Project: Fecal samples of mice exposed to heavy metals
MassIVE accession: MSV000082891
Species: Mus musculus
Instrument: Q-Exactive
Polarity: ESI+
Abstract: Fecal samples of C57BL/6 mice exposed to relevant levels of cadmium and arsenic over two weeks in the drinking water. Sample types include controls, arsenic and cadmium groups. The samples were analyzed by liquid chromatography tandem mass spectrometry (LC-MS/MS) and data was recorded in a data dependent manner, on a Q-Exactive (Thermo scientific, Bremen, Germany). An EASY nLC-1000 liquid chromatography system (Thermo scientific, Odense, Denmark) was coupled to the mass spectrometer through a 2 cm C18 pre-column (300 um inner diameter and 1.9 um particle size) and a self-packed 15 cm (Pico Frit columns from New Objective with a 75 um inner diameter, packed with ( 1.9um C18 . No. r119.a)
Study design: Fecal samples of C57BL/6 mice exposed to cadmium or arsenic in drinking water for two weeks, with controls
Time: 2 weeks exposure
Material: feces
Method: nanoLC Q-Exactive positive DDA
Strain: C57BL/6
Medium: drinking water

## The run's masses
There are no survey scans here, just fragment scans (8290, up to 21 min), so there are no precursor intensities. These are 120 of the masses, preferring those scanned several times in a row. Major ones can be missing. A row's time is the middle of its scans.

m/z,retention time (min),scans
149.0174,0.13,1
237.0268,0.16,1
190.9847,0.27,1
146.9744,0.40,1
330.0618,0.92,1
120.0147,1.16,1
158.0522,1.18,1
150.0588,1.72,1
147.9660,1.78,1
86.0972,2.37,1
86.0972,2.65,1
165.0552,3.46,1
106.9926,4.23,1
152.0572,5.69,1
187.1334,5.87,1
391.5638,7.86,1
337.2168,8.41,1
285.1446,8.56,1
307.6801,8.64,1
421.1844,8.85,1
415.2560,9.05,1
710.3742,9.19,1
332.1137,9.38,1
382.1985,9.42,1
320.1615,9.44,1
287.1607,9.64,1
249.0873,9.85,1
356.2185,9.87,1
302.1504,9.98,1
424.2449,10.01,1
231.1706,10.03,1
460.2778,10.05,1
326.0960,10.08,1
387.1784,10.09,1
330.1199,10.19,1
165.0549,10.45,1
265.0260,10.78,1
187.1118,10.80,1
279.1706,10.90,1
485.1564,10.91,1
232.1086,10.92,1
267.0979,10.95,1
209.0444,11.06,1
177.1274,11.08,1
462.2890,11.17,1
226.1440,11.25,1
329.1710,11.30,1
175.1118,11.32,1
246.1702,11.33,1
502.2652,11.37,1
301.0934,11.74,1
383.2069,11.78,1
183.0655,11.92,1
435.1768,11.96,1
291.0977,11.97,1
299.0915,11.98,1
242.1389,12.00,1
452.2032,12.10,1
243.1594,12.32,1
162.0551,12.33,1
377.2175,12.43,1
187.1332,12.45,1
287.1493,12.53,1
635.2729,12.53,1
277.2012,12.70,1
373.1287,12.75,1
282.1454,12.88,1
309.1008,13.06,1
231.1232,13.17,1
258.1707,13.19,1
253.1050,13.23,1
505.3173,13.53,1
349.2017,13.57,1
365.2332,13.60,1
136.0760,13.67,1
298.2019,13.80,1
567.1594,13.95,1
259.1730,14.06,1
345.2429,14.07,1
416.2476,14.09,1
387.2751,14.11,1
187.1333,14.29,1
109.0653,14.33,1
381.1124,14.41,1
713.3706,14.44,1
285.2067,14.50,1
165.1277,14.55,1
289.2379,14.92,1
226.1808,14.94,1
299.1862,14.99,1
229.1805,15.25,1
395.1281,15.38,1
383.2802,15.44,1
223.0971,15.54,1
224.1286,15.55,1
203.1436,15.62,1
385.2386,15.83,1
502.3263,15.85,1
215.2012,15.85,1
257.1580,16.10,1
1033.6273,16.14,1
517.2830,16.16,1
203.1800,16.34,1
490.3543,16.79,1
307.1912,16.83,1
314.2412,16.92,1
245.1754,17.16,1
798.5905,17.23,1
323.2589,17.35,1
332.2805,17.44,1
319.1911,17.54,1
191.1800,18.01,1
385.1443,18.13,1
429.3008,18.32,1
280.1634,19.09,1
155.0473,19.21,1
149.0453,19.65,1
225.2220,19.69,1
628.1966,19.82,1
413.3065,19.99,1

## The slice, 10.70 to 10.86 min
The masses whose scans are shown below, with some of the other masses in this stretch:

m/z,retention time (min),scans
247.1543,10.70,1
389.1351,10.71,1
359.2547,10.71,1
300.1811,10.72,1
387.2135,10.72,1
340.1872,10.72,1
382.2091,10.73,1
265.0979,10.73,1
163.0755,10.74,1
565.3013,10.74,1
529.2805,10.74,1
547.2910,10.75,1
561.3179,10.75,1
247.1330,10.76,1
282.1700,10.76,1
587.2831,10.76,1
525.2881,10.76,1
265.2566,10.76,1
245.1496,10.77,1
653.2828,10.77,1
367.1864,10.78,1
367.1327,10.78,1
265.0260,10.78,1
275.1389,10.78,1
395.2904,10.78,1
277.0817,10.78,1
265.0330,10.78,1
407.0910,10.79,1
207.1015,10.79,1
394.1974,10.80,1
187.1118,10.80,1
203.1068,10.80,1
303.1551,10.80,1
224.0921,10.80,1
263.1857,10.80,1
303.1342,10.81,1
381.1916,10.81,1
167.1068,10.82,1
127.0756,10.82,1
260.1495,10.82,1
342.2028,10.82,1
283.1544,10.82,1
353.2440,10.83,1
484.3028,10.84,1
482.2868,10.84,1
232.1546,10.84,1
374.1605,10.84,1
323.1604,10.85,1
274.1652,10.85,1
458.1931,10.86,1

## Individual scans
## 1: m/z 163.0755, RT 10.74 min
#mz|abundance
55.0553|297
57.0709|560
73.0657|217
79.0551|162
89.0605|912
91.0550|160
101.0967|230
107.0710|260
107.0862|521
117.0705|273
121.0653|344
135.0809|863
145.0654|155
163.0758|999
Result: Ion formula C10H11O2+; adduct and structure open. Estimated probability 1.00.
Assigned peaks: 55.0553: C4H7+; 79.0551: C6H7+ (C4H4O2 lost); 91.0550: C7H7+ (C3H4O2 lost); 107.0862: C8H11+ (C2O2 lost); 117.0705: C9H9+ (CH2O2 lost); 121.0653: C8H9O+ (C2H2O lost); 135.0809: C9H11O+ (CO lost); 145.0654: C10H9O+ (H2O lost); 163.0758: precursor

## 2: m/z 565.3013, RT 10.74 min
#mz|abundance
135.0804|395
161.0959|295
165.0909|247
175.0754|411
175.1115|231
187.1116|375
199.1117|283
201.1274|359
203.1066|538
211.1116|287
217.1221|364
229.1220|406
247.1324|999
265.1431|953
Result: No annotation.

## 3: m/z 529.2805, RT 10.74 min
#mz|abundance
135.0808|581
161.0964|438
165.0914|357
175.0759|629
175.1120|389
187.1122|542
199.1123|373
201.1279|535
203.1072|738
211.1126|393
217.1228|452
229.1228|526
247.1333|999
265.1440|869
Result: Possibly a dimer of the ion at 265.1440.

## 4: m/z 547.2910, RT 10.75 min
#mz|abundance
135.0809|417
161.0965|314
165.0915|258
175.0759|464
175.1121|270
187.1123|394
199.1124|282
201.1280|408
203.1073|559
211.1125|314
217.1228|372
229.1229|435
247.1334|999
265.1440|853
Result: No confident match or formula.

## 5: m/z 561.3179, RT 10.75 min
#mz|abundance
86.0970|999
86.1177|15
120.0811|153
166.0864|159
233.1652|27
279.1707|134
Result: Candidate ion formulas, none certain: C30H45N2O8+, score 0.30. By mass alone: 120.0811 C8H10N+, 86.0970 C5H12N+. Commonly read as 120.0811 (phenylalanine immonium), 86.0970 (leucine or isoleucine immonium), though other structures fit.

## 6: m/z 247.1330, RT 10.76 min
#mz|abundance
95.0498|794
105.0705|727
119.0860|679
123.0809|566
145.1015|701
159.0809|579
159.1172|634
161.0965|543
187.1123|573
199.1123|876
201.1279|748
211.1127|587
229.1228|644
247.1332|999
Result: Ion formula C15H19O3+; adduct and structure open. Estimated probability 1.00. Likely class: Prenol lipids.
Assigned peaks: 95.0498: C6H7O+; 105.0705: C8H9+; 119.0860: C9H11+; 123.0809: C8H11O+; 145.1015: C11H13+; 159.0809: C11H11O+ (C4H8O2 lost); 159.1172: C12H15+ (C3H4O3 lost); 161.0965: C11H13O+ (C4H6O2 lost); 187.1123: C13H15O+ (C2H4O2 lost); 199.1123: C14H15O+ (CH4O2 lost); 201.1279: C14H17O+ (CH2O2 lost); 211.1127: C15H15O+ (2 H2O lost); 229.1228: C15H17O2+ (H2O lost); 247.1332: precursor

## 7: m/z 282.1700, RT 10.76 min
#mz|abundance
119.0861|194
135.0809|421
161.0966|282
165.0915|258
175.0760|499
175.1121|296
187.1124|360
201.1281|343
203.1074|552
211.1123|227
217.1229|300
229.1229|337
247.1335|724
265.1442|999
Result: Ion C15H24NO4+, likely [M+NH4]+ of C15H20O4; structure open. Estimated probability 0.97. Likely class: Prenol lipids.
Assigned peaks: 119.0861: C9H11+; 135.0809: C9H11O+; 161.0966: C11H13O+; 165.0915: C10H13O2+; 175.1121: C12H15O+; 187.1124: C13H15O+; 201.1281: C14H17O+; 203.1074: C13H15O2+; 211.1123: C15H15O+; 217.1229: C14H17O2+; 229.1229: C15H17O2+ (2 H2O + NH3 lost); 247.1335: C15H19O3+ (H2O + NH3 lost); 265.1442: C15H21O4+ (NH3 lost)

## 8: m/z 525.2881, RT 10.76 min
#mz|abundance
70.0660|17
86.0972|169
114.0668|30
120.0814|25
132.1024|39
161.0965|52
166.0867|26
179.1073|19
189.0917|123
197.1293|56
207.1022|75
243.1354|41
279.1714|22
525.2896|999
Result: By mass alone: 120.0814 C8H10N+, 114.0668 C4H8N3O+, 86.0972 C5H12N+, 70.0660 C4H8N+. Commonly read as 86.0972 (leucine or isoleucine immonium), though other structures fit.

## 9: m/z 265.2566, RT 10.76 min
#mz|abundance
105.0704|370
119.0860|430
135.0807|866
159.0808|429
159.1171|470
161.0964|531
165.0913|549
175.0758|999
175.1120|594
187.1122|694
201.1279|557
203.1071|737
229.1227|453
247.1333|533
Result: Unassigned.

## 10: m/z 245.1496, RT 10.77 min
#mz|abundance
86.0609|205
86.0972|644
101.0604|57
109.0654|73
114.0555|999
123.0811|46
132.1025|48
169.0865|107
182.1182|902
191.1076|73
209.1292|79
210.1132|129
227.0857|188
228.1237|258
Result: Ion C11H21N2O4+, likely [M+H]+ of C11H20N2O4; structure open. Estimated probability 0.77. Likely class: Carboxylic acids and derivatives.
Assigned peaks: 86.0609: C4H8NO+; 86.0972: C5H12N+; 101.0604: C5H9O2+; 109.0654: C7H9O+; 114.0555: C5H8NO2+; 123.0811: C8H11O+; 132.1025: C6H14NO2+; 169.0865: C9H13O3+ (C2H8N2O lost); 182.1182: C10H16NO2+ (CH5NO2 lost); 209.1292: C11H17N2O2+ (2 H2O lost); 210.1132: C11H16NO3+ (H2O + NH3 lost); 228.1237: C11H18NO4+ (NH3 lost)

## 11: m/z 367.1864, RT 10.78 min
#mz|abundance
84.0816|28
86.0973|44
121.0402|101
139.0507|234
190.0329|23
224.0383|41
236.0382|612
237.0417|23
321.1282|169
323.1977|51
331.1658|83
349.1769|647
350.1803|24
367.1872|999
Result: Ion C18H27N2O6+, likely [M+H]+ of C18H26N2O6; structure open. This scan alone may not settle the call. Estimated probability 0.74.
Assigned peaks: 84.0816: C5H10N+; 86.0973: C5H12N+; 121.0402: C6H5N2O+; 139.0507: C6H7N2O2+; 323.1977: C17H27N2O4+ (CO2 lost); 331.1658: C18H23N2O4+ (2 H2O lost); 349.1769: C18H25N2O5+ (H2O lost); 367.1872: precursor

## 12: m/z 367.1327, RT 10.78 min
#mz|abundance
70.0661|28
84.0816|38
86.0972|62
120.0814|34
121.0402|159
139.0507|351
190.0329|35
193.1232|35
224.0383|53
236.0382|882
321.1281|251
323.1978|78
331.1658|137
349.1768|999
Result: Precursor loses CH2O2 to 321.1281. By mass alone: 139.0507 C6H7N2O2+, 86.0972 C5H12N+.

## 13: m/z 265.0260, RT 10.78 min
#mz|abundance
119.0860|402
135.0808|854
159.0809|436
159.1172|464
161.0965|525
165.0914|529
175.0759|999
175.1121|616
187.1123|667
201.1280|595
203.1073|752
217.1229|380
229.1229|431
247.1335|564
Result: Unassigned.

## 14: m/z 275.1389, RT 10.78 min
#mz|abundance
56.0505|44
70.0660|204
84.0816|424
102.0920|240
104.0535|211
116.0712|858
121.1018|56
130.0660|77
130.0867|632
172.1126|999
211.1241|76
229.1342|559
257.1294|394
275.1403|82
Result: Ion C15H19N2O3+, likely [M+H]+ of C15H18N2O3; structure open. Estimated probability 0.98.
Assigned peaks: 56.0505: C3H6N+; 70.0660: C4H8N+; 84.0816: C5H10N+; 102.0920: C5H12NO+; 116.0712: C5H10NO2+; 121.1018: C9H13+; 130.0660: C9H8N+; 130.0867: C6H12NO2+; 172.1126: C12H14N+; 211.1241: C14H15N2+ (CH2O2 + H2O lost); 229.1342: C14H17N2O+ (CH2O2 lost); 257.1294: C15H17N2O2+ (H2O lost); 275.1403: precursor
Ranked candidates for C15H18N2O3 [M+H]+: 12% CC(C)C(NCC(=O)c1c[nH]c2ccccc12)C(=O)O (in silico); 88% not listed

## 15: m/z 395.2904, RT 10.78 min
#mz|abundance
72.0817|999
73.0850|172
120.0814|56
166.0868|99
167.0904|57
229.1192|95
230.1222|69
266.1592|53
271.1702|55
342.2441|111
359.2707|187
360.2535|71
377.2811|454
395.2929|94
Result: Ion C22H39N2O4+, likely [M+H]+ of C22H38N2O4; structure open. Estimated probability 0.90.
Assigned peaks: 72.0817: C4H10N+; 120.0814: C8H10N+; 166.0868: C9H12NO2+; 229.1192: C10H17N2O4+; 342.2441: C22H32NO2+ (2 H2O + NH3 lost); 359.2707: C22H35N2O2+ (2 H2O lost); 377.2811: C22H37N2O3+ (H2O lost); 395.2929: precursor

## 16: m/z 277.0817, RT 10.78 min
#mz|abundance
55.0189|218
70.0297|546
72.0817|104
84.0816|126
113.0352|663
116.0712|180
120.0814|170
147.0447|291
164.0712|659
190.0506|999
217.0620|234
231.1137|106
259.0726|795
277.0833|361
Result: Likely metal adduct ion. Estimated probability 0.50.

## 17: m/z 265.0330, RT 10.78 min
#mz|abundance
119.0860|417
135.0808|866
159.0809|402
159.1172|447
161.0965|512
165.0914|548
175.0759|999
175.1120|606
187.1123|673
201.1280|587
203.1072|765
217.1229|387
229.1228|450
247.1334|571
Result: Unknown.

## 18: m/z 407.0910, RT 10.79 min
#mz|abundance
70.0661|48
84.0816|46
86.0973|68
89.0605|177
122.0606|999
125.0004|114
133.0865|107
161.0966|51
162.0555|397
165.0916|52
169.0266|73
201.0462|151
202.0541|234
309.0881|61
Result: By mass alone: 89.0605 C4H9O2+, 86.0973 C5H12N+. Commonly read as 89.0605 (polyethylene glycol unit), though other structures fit.

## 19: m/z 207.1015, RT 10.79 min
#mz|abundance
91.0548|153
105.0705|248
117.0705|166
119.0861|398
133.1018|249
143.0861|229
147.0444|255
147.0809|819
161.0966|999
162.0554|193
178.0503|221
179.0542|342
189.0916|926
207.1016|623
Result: Ion formula C12H15O3+; adduct and structure open. Estimated probability 1.00.
Assigned peaks: 91.0548: C7H7+; 105.0705: C8H9+; 117.0705: C9H9+ (C3H6O3 lost); 119.0861: C9H11+ (C3H4O3 lost); 133.1018: C10H13+ (C2H2O3 lost); 143.0861: C11H11+ (CH2O2 + H2O lost); 147.0444: C9H7O2+ (C3H8O lost); 147.0809: C10H11O+ (C2H4O2 lost); 161.0966: C11H13O+ (CH2O2 lost); 189.0916: C12H13O2+ (H2O lost); 207.1016: precursor

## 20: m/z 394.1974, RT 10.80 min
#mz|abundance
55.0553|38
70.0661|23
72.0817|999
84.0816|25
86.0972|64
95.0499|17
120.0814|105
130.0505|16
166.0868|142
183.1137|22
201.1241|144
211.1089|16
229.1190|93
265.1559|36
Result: Ion C19H28N3O6+, likely [M+H]+ of C19H27N3O6; structure open. Estimated probability 1.00.
Assigned peaks: 72.0817: C4H10N+; 86.0972: C5H12N+; 120.0814: C8H10N+; 166.0868: C9H12NO2+; 201.1241: C9H17N2O3+; 229.1190: C10H17N2O4+
Ranked candidates for C19H27N3O6 [M+H]+: 15% Glu-Val-Phe, CC(C)C(NC(=O)C(N)CCC(=O)O)C(=O)NC(Cc1ccccc1)C(=O)O; 7% Val-Glu-Phe, CC(C)C(N)C(=O)NC(CCC(=O)O)C(=O)NC(Cc1ccccc1)C(=O)O; 7% CC(C)C(NC(=O)CCC(N)C(=O)O)C(=O)NC(Cc1ccccc1)C(=O)O (in silico); 71% not listed

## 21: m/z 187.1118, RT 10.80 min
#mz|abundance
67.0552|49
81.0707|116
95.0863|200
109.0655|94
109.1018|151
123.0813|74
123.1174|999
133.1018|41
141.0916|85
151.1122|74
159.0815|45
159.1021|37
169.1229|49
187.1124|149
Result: Ion C13H15O+, likely [M+H]+ of C13H14O; structure open.

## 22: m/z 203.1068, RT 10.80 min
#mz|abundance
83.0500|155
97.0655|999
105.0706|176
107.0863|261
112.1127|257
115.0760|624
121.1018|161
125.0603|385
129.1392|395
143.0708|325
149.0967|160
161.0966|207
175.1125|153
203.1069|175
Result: Ion formula C13H15O2+; adduct and structure open. Estimated probability 0.95.
Assigned peaks: 83.0500: C5H7O+; 97.0655: C6H9O+; 105.0706: C8H9+ (C5H6O2 lost); 107.0863: C8H11+ (C5H4O2 lost); 115.0760: C6H11O2+ (C7H4 lost); 121.1018: C9H13+ (C4H2O2 lost); 125.0603: C7H9O2+ (C6H6 lost); 149.0967: C10H13O+ (C3H2O lost); 161.0966: C11H13O+ (C2H2O lost); 175.1125: C12H15O+ (CO lost); 203.1069: precursor

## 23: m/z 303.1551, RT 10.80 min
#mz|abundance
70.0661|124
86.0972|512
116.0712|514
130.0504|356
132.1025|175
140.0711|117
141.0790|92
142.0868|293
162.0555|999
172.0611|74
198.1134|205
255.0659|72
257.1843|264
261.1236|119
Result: By mass alone: 130.0504 C5H8NO3+, 116.0712 C5H10NO2+, 86.0972 C5H12N+, 70.0661 C4H8N+. Commonly read as 86.0972 (leucine or isoleucine immonium), though other structures fit.

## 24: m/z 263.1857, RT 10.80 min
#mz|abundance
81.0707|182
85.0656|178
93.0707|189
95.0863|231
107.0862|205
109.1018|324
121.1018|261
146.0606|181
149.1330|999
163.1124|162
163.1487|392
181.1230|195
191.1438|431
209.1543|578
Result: Ion C13H27O5+, likely [M+H]+ of C13H26O5; structure open. Estimated probability 0.75.
Assigned peaks: 81.0707: C6H9+; 85.0656: C5H9O+; 93.0707: C7H9+; 95.0863: C7H11+; 107.0862: C8H11+; 109.1018: C8H13+; 121.1018: C9H13+; 149.1330: C11H17+; 163.1124: C11H15O+; 163.1487: C12H19+; 181.1230: C11H17O2+; 191.1438: C13H19O+; 209.1543: C13H21O2+ (3 H2O lost)

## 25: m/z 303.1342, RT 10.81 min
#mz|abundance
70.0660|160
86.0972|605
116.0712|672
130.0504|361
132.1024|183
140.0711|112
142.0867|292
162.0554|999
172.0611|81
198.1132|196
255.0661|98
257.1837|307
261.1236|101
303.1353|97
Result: Ion C16H19N2O4+, likely [M+H]+ of C16H18N2O4; structure open. This scan alone may not settle the call. Estimated probability 0.75.
Assigned peaks: 70.0660: C4H8N+; 86.0972: C5H12N+; 116.0712: C5H10NO2+; 130.0504: C5H8NO3+; 132.1024: C6H14NO2+; 140.0711: C7H10NO2+; 142.0867: C7H12NO2+; 162.0554: C9H8NO2+; 172.0611: C7H10NO4+; 198.1132: C10H16NO3+; 261.1236: C14H17N2O3+ (C2H2O lost); 303.1353: precursor

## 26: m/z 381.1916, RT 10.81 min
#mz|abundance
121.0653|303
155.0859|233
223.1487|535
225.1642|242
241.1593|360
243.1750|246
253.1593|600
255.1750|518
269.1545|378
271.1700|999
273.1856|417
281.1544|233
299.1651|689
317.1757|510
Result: Ion C20H29O7+, likely [M+H]+ of C20H28O7; structure open. Estimated probability 0.97. Likely class: Prenol lipids.
Assigned peaks: 121.0653: C8H9O+; 155.0859: C12H11+; 223.1487: C17H19+; 225.1642: C17H21+; 241.1593: C17H21O+; 243.1750: C17H23O+; 253.1593: C18H21O+; 255.1750: C18H23O+; 269.1545: C18H21O2+; 271.1700: C18H23O2+; 273.1856: C18H25O2+; 281.1544: C19H21O2+; 299.1651: C19H23O3+; 317.1757: C19H25O4+ (CH2O2 + H2O lost)

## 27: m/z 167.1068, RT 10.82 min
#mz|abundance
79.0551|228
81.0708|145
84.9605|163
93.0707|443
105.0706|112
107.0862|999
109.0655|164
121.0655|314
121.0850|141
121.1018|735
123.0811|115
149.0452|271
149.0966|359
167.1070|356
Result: Ion C10H15O2+, likely [M+H]+ of C10H14O2; structure open. Estimated probability 0.79.
Assigned peaks: 79.0551: C6H7+ (C4H8O2 lost); 81.0708: C6H9+ (C4H6O2 lost); 93.0707: C7H9+ (C3H6O2 lost); 105.0706: C8H9+ (C2H6O2 lost); 107.0862: C8H11+ (C2H4O2 lost); 109.0655: C7H9O+ (C3H6O lost); 121.0655: C8H9O+ (C2H6O lost); 121.1018: C9H13+ (CH2O2 lost); 123.0811: C8H11O+ (C2H4O lost); 149.0966: C10H13O+ (H2O lost); 167.1070: precursor

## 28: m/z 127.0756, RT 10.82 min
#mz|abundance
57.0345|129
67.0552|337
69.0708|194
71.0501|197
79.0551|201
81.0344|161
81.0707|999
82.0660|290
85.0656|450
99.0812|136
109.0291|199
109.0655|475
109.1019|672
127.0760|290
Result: Ion C7H11O2+, likely [M+H]+ of C7H10O2; structure open. Estimated probability 0.86.
Assigned peaks: 57.0345: C3H5O+ (C4H6O lost); 67.0552: C5H7+ (C2H4O2 lost); 69.0708: C5H9+ (C2H2O2 lost); 71.0501: C4H7O+ (C3H4O lost); 79.0551: C6H7+ (CH4O2 lost); 81.0344: C5H5O+ (C2H6O lost); 81.0707: C6H9+ (CH2O2 lost); 85.0656: C5H9O+ (C2H2O lost); 99.0812: C6H11O+ (CO lost); 109.0655: C7H9O+ (H2O lost); 127.0760: precursor

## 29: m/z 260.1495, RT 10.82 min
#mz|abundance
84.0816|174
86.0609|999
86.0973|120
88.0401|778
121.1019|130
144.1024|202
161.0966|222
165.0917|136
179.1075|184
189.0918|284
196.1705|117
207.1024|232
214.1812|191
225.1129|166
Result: Ion formula C12H22NO5+; adduct and structure open. Estimated probability 0.99.
Assigned peaks: 84.0816: C5H10N+; 86.0609: C4H8NO+; 86.0973: C5H12N+; 88.0401: C3H6NO2+; 121.1019: C9H13+; 144.1024: C7H14NO2+; 161.0966: C11H13O+; 165.0917: C10H13O2+; 179.1075: C11H15O2+; 189.0918: C12H13O2+; 207.1024: C12H15O3+ (2 H2O + NH3 lost); 225.1129: C12H17O4+ (H2O + NH3 lost)

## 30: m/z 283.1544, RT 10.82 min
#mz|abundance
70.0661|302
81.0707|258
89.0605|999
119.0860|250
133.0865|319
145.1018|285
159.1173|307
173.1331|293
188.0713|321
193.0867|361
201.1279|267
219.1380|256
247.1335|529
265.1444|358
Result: Precursor loses H2O to 265.1444, 2 H2O to 247.1335, CH2O2 + H2O to 219.1380. By mass alone: 173.1331 C13H17+, 159.1173 C12H15+, 145.1018 C11H13+, 119.0860 C9H11+, 89.0605 C4H9O2+, 81.0707 C6H9+, 70.0661 C4H8N+. Commonly read as 89.0605 (polyethylene glycol unit), 70.0661 (proline immonium), though other structures fit.

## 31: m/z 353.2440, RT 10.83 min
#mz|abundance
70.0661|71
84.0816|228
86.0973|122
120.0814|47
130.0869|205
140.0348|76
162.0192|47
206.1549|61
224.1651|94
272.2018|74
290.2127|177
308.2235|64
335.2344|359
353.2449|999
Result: Best formula C19H32N2O4 as [M+H]+; not identified further.
Assigned peaks: 70.0661: C4H8N+; 84.0816: C5H10N+; 86.0973: C5H12N+; 120.0814: C8H10N+; 130.0869: C6H12NO2+; 140.0348: C6H6NO3+; 206.1549: C13H20NO+; 224.1651: C13H22NO2+; 272.2018: C18H26NO+; 290.2127: C18H28NO2+ (CH5NO2 lost); 308.2235: C18H30NO3+ (CH3NO lost); 335.2344: C19H31N2O3+ (H2O lost); 353.2449: precursor

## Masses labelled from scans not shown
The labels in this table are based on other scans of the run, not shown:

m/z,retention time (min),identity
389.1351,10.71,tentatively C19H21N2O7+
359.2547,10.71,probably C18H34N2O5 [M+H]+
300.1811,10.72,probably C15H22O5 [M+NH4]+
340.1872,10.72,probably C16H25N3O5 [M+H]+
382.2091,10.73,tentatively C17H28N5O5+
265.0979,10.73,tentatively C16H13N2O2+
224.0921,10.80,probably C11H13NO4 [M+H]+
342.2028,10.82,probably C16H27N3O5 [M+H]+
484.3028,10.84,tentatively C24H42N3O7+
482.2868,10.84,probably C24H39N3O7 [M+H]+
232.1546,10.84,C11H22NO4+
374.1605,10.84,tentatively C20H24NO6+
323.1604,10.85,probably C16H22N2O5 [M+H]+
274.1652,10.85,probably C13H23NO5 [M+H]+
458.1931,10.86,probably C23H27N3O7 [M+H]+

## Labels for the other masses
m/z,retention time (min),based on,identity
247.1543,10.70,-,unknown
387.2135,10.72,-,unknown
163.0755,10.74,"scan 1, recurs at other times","C10H11O2+ (perhaps background, or a peak's tail)"
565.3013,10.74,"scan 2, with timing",probably [2M+H]+ of the molecule that gives 300.1811 (C15H22O5)
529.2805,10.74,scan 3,unknown
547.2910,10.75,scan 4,unknown
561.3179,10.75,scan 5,unknown
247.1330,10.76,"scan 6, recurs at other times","C15H19O3+ (perhaps background, or a peak's tail)"
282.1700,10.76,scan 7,probably C15H20O4 [M+NH4]+
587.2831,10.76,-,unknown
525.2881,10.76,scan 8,unknown
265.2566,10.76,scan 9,unknown
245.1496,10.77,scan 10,probably C11H20N2O4 [M+H]+
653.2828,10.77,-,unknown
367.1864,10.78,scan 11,probably C18H26N2O6 [M+H]+
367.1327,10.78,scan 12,unknown
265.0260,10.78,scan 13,unknown
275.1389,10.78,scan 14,probably C15H18N2O3 [M+H]+
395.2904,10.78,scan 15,probably C22H38N2O4 [M+H]+
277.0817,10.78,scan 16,probably a metal adduct ion
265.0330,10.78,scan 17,unknown
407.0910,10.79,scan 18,unknown
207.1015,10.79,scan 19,C12H15O3+
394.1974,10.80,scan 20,probably C19H27N3O6 [M+H]+
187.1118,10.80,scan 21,probably C13H14O [M+H]+
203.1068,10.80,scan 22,C13H15O2+
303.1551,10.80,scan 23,unknown
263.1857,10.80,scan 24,probably C13H26O5 [M+H]+
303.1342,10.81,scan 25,probably C16H18N2O4 [M+H]+
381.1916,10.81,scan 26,probably C20H28O7 [M+H]+
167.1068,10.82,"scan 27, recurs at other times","probably C10H14O2 [M+H]+ (perhaps background, or a peak's tail)"
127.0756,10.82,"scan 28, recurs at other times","probably C7H10O2 [M+H]+ (perhaps background, or a peak's tail)"
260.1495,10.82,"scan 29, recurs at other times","C12H22NO5+ (perhaps background, or a peak's tail)"
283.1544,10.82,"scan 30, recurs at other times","unknown (perhaps background, or a peak's tail)"
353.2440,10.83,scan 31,probably C19H32N2O4 [M+H]+

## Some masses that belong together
- At 10.72 min, 2 masses probably come from one molecule, C15H22O5: 300.1811 [M+NH4]+ and 565.3013 [2M+H]+.